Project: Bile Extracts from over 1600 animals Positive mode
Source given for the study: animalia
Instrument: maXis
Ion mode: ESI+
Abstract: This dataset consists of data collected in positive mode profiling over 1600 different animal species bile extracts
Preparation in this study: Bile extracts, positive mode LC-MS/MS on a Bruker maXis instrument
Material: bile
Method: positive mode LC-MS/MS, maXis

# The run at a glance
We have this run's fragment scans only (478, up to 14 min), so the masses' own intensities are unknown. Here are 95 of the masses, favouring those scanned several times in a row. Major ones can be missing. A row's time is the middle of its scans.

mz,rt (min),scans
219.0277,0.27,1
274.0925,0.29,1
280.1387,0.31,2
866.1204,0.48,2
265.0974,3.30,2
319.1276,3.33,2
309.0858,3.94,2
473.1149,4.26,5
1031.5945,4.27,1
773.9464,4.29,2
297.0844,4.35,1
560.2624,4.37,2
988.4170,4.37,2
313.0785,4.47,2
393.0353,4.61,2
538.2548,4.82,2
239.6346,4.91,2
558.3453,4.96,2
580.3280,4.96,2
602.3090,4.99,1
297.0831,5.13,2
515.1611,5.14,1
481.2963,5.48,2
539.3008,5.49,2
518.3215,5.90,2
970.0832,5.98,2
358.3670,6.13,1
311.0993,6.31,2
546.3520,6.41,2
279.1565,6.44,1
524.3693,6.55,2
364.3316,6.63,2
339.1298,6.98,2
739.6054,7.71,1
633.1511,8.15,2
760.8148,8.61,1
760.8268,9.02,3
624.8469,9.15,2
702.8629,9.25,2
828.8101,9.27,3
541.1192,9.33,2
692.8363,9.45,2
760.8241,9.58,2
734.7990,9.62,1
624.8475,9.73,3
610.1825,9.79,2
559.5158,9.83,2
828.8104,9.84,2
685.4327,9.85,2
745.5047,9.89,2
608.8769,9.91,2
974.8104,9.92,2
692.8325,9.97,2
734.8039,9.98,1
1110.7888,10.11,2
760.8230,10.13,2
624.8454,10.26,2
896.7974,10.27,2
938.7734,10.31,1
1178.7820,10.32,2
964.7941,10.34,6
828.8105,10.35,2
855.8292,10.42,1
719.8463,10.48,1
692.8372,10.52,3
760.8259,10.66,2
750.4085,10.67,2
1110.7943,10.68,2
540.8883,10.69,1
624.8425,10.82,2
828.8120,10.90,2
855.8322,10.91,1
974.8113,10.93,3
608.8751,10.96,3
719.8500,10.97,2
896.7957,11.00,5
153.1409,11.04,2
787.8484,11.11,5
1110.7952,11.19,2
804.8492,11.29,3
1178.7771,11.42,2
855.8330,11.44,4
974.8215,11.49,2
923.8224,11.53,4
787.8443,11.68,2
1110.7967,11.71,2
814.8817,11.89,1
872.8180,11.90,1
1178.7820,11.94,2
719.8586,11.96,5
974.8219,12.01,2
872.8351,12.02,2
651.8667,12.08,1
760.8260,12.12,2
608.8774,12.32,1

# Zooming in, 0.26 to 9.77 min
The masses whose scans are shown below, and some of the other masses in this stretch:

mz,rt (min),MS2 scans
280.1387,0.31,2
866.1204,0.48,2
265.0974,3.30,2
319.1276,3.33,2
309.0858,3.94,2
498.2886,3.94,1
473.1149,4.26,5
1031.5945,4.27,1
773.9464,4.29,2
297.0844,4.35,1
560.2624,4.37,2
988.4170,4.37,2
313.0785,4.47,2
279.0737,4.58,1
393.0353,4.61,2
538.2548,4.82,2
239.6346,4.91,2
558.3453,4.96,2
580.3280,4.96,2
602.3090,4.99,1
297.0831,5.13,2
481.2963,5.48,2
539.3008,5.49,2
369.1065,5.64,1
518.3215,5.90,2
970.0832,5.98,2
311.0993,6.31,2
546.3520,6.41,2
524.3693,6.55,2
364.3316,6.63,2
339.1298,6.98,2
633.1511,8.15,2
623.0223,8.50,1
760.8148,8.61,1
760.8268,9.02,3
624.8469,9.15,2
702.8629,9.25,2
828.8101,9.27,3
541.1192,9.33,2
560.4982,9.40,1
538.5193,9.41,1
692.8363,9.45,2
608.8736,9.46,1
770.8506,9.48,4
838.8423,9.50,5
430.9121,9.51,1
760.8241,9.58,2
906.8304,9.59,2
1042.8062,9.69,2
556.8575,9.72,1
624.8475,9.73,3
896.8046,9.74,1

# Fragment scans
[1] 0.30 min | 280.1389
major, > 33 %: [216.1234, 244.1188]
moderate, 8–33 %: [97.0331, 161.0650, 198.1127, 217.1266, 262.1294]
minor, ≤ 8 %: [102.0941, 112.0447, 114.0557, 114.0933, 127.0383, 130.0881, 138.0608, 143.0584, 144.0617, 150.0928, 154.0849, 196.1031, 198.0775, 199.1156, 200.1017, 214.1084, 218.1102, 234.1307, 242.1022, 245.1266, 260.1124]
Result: Likely formula C11H21NO7 ([M+H]+, ion C11H22NO7+). (p = 0.95).
Chance of each structure for C11H21NO7 [M+H]+: CC(C)C(NCC(=O)C(O)C(O)C(O)CO)C(=O)O 22% | N-(1-Deoxy-1-fructosyl)valine, CC(C)C(NCC1(O)OC(CO)C(O)C1O)C(=O)O 20% | N-(1-deoxy-fructopyranos-1-yl)-valine betaine, CC(C)C(NCC1(O)OCC(O)C(O)C1O)C(=O)O 19% | CC(C)C(NC(C=O)C(O)C(O)C(O)CO)C(=O)O 8% | other 31%
Fragment ions: 262.1294: C11H20NO6+ (loss of H2O) | 244.1188: C11H18NO5+ (loss of 2 H2O) | 216.1234: C10H18NO4+ (loss of CH2O2 + H2O) | 198.1127: C10H16NO3+ | 154.0849: C8H12NO2+ | 114.0557: C5H8NO2+

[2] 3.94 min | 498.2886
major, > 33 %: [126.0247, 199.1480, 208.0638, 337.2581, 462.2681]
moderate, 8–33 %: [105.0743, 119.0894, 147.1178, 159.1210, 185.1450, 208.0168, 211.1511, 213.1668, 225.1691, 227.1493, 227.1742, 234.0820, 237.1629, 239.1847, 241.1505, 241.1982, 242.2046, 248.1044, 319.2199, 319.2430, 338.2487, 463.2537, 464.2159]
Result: [M+H-H2O]+ of C26H45NO7S: Taurocholic acid, CC(CCC(=O)NCCS(=O)(=O)O)C1CCC2C3C(O)CC4CC(O)CCC4(C)C3CC(O)C12C, or an isomer much like it. (p = 0.93). Likely class: Steroids and steroid derivatives.
Chance of each structure: Taurocholic acid, CC(CCC(=O)NCCS(=O)(=O)O)C1CCC2C3C(O)CC4CC(O)CCC4(C)C3CC(O)C12C as [M+H-H2O]+ 48% | CC(CCC(=O)NCCS(=O)(=O)O)C1CCC2C3(O)CCC4CC(O)CCC4(C)C3CC(O)C12C as [M+H-H2O]+ 7% | CC(CCC(=O)NCCS(=O)(=O)O)C1C(O)CC2C3C(O)CC4CC(O)CCC4(C)C3CCC21C as [M+H-H2O]+ 6% | CC(CCC(=O)NCCS(=O)(=O)O)C1CCC2=C3CCC4CC(O)CCC4(C)C3CC(O)C21C as [M+H]+ (in silico) 5% | other 34%
Fragment ions: 463.2537: C26H39O5S+ (loss of H2O + NH3) | 462.2681: C26H40NO4S+ (loss of 2 H2O) | 241.1982: C15H29S+ | 237.1629: C18H21+ | 213.1668: C13H25S+ | 211.1511: C13H23S+ | 208.0638: C7H14NO4S+ | 199.1480: C15H19+ | 159.1210: C9H19S+ | 147.1178: C11H15+ | 119.0894: C6H15S+ | 105.0743: C5H13S+

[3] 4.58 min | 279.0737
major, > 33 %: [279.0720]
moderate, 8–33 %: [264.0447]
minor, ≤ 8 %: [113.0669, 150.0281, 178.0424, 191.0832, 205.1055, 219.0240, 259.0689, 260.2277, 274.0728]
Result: Composition C14H10F3N2O+; not identified further. This ion alone may not settle the call.

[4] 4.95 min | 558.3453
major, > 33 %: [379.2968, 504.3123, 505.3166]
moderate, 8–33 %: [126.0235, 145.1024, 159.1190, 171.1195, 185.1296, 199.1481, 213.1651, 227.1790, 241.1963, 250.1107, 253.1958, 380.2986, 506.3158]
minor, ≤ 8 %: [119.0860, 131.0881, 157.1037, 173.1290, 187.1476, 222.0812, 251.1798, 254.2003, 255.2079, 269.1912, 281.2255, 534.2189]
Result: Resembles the [M+H]+ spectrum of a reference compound (CC(CCC(=O)NCCS(=O)(=O)O)C1C(O)CC2C3C(O)CC4CC(O)CCC4(C)C3CCC21C, m/z 516.2990); the precursor differs by +C3H6. That gives C29H51NO7S ([M+H]+). The link is tentative.
Fragment ions: 504.3123: C29H46NO4S+ (loss of 3 H2O) | 379.2968: C27H39O+ | 281.2255: C21H29+ | 253.1958: C19H25+ | 251.1798: C19H23+ | 250.1107: C10H20NO4S+ | 227.1790: C17H23+ | 199.1481: C15H19+ | 187.1476: C14H19+ | 171.1195: C10H19S+ | 159.1190: C9H19S+ | 157.1037: C9H17S+ | 131.0881: C7H15S+

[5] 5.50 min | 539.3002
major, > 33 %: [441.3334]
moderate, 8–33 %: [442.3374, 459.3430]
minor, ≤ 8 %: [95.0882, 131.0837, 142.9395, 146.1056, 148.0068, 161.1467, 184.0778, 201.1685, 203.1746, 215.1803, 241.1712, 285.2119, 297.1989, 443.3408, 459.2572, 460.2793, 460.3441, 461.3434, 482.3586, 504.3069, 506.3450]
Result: Likely formula C27H48O7S ([M+Na]+, ion C27H48NaO7S+). (p = 0.99).
Fragment ions: 459.3430: C27H48NaO4+ (loss of SO3) | 441.3334: C27H46NaO3+ (loss of H2O4S)

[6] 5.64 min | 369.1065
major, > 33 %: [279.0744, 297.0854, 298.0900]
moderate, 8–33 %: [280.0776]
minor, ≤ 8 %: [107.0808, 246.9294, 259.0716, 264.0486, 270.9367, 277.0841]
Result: Candidate ion formulas, none certain: C17H16F3N2O4+, score 0.12. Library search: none.

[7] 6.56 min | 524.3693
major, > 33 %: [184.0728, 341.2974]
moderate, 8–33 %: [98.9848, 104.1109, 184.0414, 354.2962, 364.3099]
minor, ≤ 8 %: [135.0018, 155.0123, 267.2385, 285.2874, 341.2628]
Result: Composition C26H55NO7P+; not identified further. (p = 1.00).
Fragment ions: 184.0728: C5H15NO4P+ | 98.9848: H4O4P+

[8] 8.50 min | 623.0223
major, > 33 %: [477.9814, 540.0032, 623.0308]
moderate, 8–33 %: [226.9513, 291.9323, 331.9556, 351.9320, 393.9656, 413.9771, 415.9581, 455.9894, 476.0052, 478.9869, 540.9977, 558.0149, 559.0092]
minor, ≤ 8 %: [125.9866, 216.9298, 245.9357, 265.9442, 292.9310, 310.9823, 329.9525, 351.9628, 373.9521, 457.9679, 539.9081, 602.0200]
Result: Reads as inorganic or metal-containing ion. A better scan would help confirm this. (p = 0.78)

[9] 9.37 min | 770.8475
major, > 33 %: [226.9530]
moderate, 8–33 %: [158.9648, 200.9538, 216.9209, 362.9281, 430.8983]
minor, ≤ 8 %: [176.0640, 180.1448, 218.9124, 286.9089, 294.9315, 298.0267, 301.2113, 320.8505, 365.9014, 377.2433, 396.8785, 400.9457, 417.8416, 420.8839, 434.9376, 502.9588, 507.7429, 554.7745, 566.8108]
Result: Reads as salt cluster ion. (p = 0.90)

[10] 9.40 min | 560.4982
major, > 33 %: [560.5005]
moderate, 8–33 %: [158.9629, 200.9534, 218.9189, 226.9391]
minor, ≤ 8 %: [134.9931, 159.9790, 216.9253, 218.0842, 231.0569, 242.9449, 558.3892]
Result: Reads as inorganic or metal-containing ion. A better scan would help confirm this. (p = 0.76)

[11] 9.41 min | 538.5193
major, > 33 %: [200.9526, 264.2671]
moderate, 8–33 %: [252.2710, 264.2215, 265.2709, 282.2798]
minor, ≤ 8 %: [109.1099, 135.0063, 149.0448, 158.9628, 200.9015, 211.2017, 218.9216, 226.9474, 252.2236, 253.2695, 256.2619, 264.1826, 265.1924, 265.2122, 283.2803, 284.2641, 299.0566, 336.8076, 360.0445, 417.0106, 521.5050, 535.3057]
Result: Lipid: Cer 18:1;O2/16:0 (C34H67NO3, [M+H]+).
Fragment ions: 282.2798: C18H36NO+ | 264.2671: C18H34N+ | 256.2619: C16H34NO+

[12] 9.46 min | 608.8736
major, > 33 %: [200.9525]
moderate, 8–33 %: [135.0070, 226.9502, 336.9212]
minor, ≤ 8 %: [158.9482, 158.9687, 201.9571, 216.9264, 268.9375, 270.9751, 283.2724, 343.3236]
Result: Reads as inorganic or metal-containing ion. (p = 0.80)

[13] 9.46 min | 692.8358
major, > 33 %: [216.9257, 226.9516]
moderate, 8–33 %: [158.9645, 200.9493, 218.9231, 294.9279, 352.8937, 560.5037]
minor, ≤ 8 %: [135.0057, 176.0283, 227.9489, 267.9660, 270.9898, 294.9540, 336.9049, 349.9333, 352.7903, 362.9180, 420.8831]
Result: Reads as inorganic or metal-containing ion. (p = 0.80)

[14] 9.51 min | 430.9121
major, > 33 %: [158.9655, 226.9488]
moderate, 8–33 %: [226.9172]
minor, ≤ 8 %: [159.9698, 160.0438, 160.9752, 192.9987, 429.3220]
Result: Reads as salt cluster ion. (p = 0.80)

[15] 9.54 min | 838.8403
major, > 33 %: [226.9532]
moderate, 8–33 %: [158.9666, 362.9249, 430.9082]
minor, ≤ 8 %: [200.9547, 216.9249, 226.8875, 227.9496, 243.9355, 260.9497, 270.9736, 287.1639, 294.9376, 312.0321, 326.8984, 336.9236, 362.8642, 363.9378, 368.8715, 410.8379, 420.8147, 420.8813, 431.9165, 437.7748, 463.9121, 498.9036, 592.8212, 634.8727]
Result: Reads as salt cluster ion. (p = 0.71)

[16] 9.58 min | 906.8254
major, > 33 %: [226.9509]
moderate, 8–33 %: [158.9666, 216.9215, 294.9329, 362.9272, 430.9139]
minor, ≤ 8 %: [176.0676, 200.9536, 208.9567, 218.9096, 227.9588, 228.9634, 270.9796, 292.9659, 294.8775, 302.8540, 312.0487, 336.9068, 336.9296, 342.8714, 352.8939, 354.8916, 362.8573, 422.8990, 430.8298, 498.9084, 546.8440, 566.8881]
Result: Reads as salt cluster ion. A better scan would help confirm this. (p = 0.78)

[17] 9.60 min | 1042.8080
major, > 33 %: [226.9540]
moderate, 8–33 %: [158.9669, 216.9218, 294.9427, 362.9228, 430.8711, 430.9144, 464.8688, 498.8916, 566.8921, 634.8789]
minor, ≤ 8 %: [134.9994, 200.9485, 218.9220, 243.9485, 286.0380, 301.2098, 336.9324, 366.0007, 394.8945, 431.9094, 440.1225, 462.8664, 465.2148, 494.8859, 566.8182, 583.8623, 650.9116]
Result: Ion formula probably C64H109NNaO8+. This ion alone may not settle the call. Much of the strong signal is not assigned to this ion.

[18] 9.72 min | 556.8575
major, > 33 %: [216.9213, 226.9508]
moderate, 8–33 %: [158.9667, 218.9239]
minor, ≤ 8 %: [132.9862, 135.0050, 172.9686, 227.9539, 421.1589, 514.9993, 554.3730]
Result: Reads as inorganic or metal-containing ion. (p = 0.80)

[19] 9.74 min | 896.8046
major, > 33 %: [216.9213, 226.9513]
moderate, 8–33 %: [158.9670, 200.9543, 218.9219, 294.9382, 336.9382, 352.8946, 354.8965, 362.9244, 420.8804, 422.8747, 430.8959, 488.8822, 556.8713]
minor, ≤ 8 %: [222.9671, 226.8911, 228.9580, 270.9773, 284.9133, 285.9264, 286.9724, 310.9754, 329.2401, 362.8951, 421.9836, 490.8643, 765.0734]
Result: Likely salt cluster ion: C12H12O24ClNa14+. (p = 0.66)

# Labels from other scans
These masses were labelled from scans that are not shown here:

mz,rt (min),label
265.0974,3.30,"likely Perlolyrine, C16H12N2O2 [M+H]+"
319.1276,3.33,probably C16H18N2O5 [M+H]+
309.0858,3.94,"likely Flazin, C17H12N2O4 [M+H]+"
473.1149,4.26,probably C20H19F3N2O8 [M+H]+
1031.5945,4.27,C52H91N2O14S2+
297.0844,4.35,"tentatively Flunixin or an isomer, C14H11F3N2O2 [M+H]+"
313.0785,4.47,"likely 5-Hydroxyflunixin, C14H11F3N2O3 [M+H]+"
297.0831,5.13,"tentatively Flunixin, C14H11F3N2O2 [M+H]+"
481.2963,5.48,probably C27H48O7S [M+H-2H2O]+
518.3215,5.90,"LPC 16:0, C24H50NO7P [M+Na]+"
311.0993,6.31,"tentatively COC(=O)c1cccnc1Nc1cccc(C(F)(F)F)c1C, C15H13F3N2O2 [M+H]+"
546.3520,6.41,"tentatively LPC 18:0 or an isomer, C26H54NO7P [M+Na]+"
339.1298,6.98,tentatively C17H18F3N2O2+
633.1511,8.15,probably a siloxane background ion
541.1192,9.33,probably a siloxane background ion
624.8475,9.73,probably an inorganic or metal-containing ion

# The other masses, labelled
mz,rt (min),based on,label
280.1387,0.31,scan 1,probably C11H21NO7 [M+H]+
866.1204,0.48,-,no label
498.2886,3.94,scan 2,"Taurocholic acid or an isomer, C26H45NO7S [M+H-H2O]+"
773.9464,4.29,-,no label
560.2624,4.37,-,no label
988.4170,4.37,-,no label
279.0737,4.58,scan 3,probably C14H10F3N2O+
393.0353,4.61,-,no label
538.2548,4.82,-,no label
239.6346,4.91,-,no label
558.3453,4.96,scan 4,probably C29H51NO7S [M+H]+
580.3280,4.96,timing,probably [M+Na]+ of the molecule that gives 558.3453 (C29H51NO7S)
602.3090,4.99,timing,probably [M+2Na-H]+ of the molecule that gives 558.3453 (C29H51NO7S)
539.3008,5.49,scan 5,probably C27H48O7S [M+Na]+
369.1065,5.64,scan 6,no label
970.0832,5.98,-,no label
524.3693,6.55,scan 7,C26H55NO7P+
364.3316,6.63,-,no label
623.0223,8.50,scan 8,probably an inorganic or metal-containing ion
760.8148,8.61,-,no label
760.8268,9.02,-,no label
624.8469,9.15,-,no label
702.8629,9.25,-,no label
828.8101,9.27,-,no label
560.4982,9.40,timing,probably [M+Na]+ of the molecule that gives 538.5193 (Cer 18:1;O2/16:0)
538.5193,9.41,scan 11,"Cer 18:1;O2/16:0, C34H67NO3 [M+H]+"
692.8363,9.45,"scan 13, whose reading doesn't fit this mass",no label
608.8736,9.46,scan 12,probably an inorganic or metal-containing ion
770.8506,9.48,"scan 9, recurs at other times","probably a salt cluster ion (perhaps background, or a peak's tail)"
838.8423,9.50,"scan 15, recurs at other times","probably a salt cluster ion (perhaps background, or a peak's tail)"
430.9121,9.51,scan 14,probably a salt cluster ion
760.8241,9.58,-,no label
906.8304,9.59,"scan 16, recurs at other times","probably a salt cluster ion (perhaps background, or a peak's tail)"
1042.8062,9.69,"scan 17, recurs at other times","tentatively C64H109NNaO8+ (the spectrum may be mixed) (perhaps background, or a peak's tail)"
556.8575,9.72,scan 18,probably an inorganic or metal-containing ion
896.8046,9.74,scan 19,probably a salt cluster ion

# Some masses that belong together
- At 4.96 min, 3 masses probably come from one molecule, C29H51NO7S: 558.3453 [M+H]+, 580.3280 [M+Na]+ and 602.3090 [M+2Na-H]+.
- At 9.41 min, 2 masses probably come from one molecule, Cer 18:1;O2/16:0 (C34H67NO3): 538.5193 [M+H]+ and 560.4982 [M+Na]+.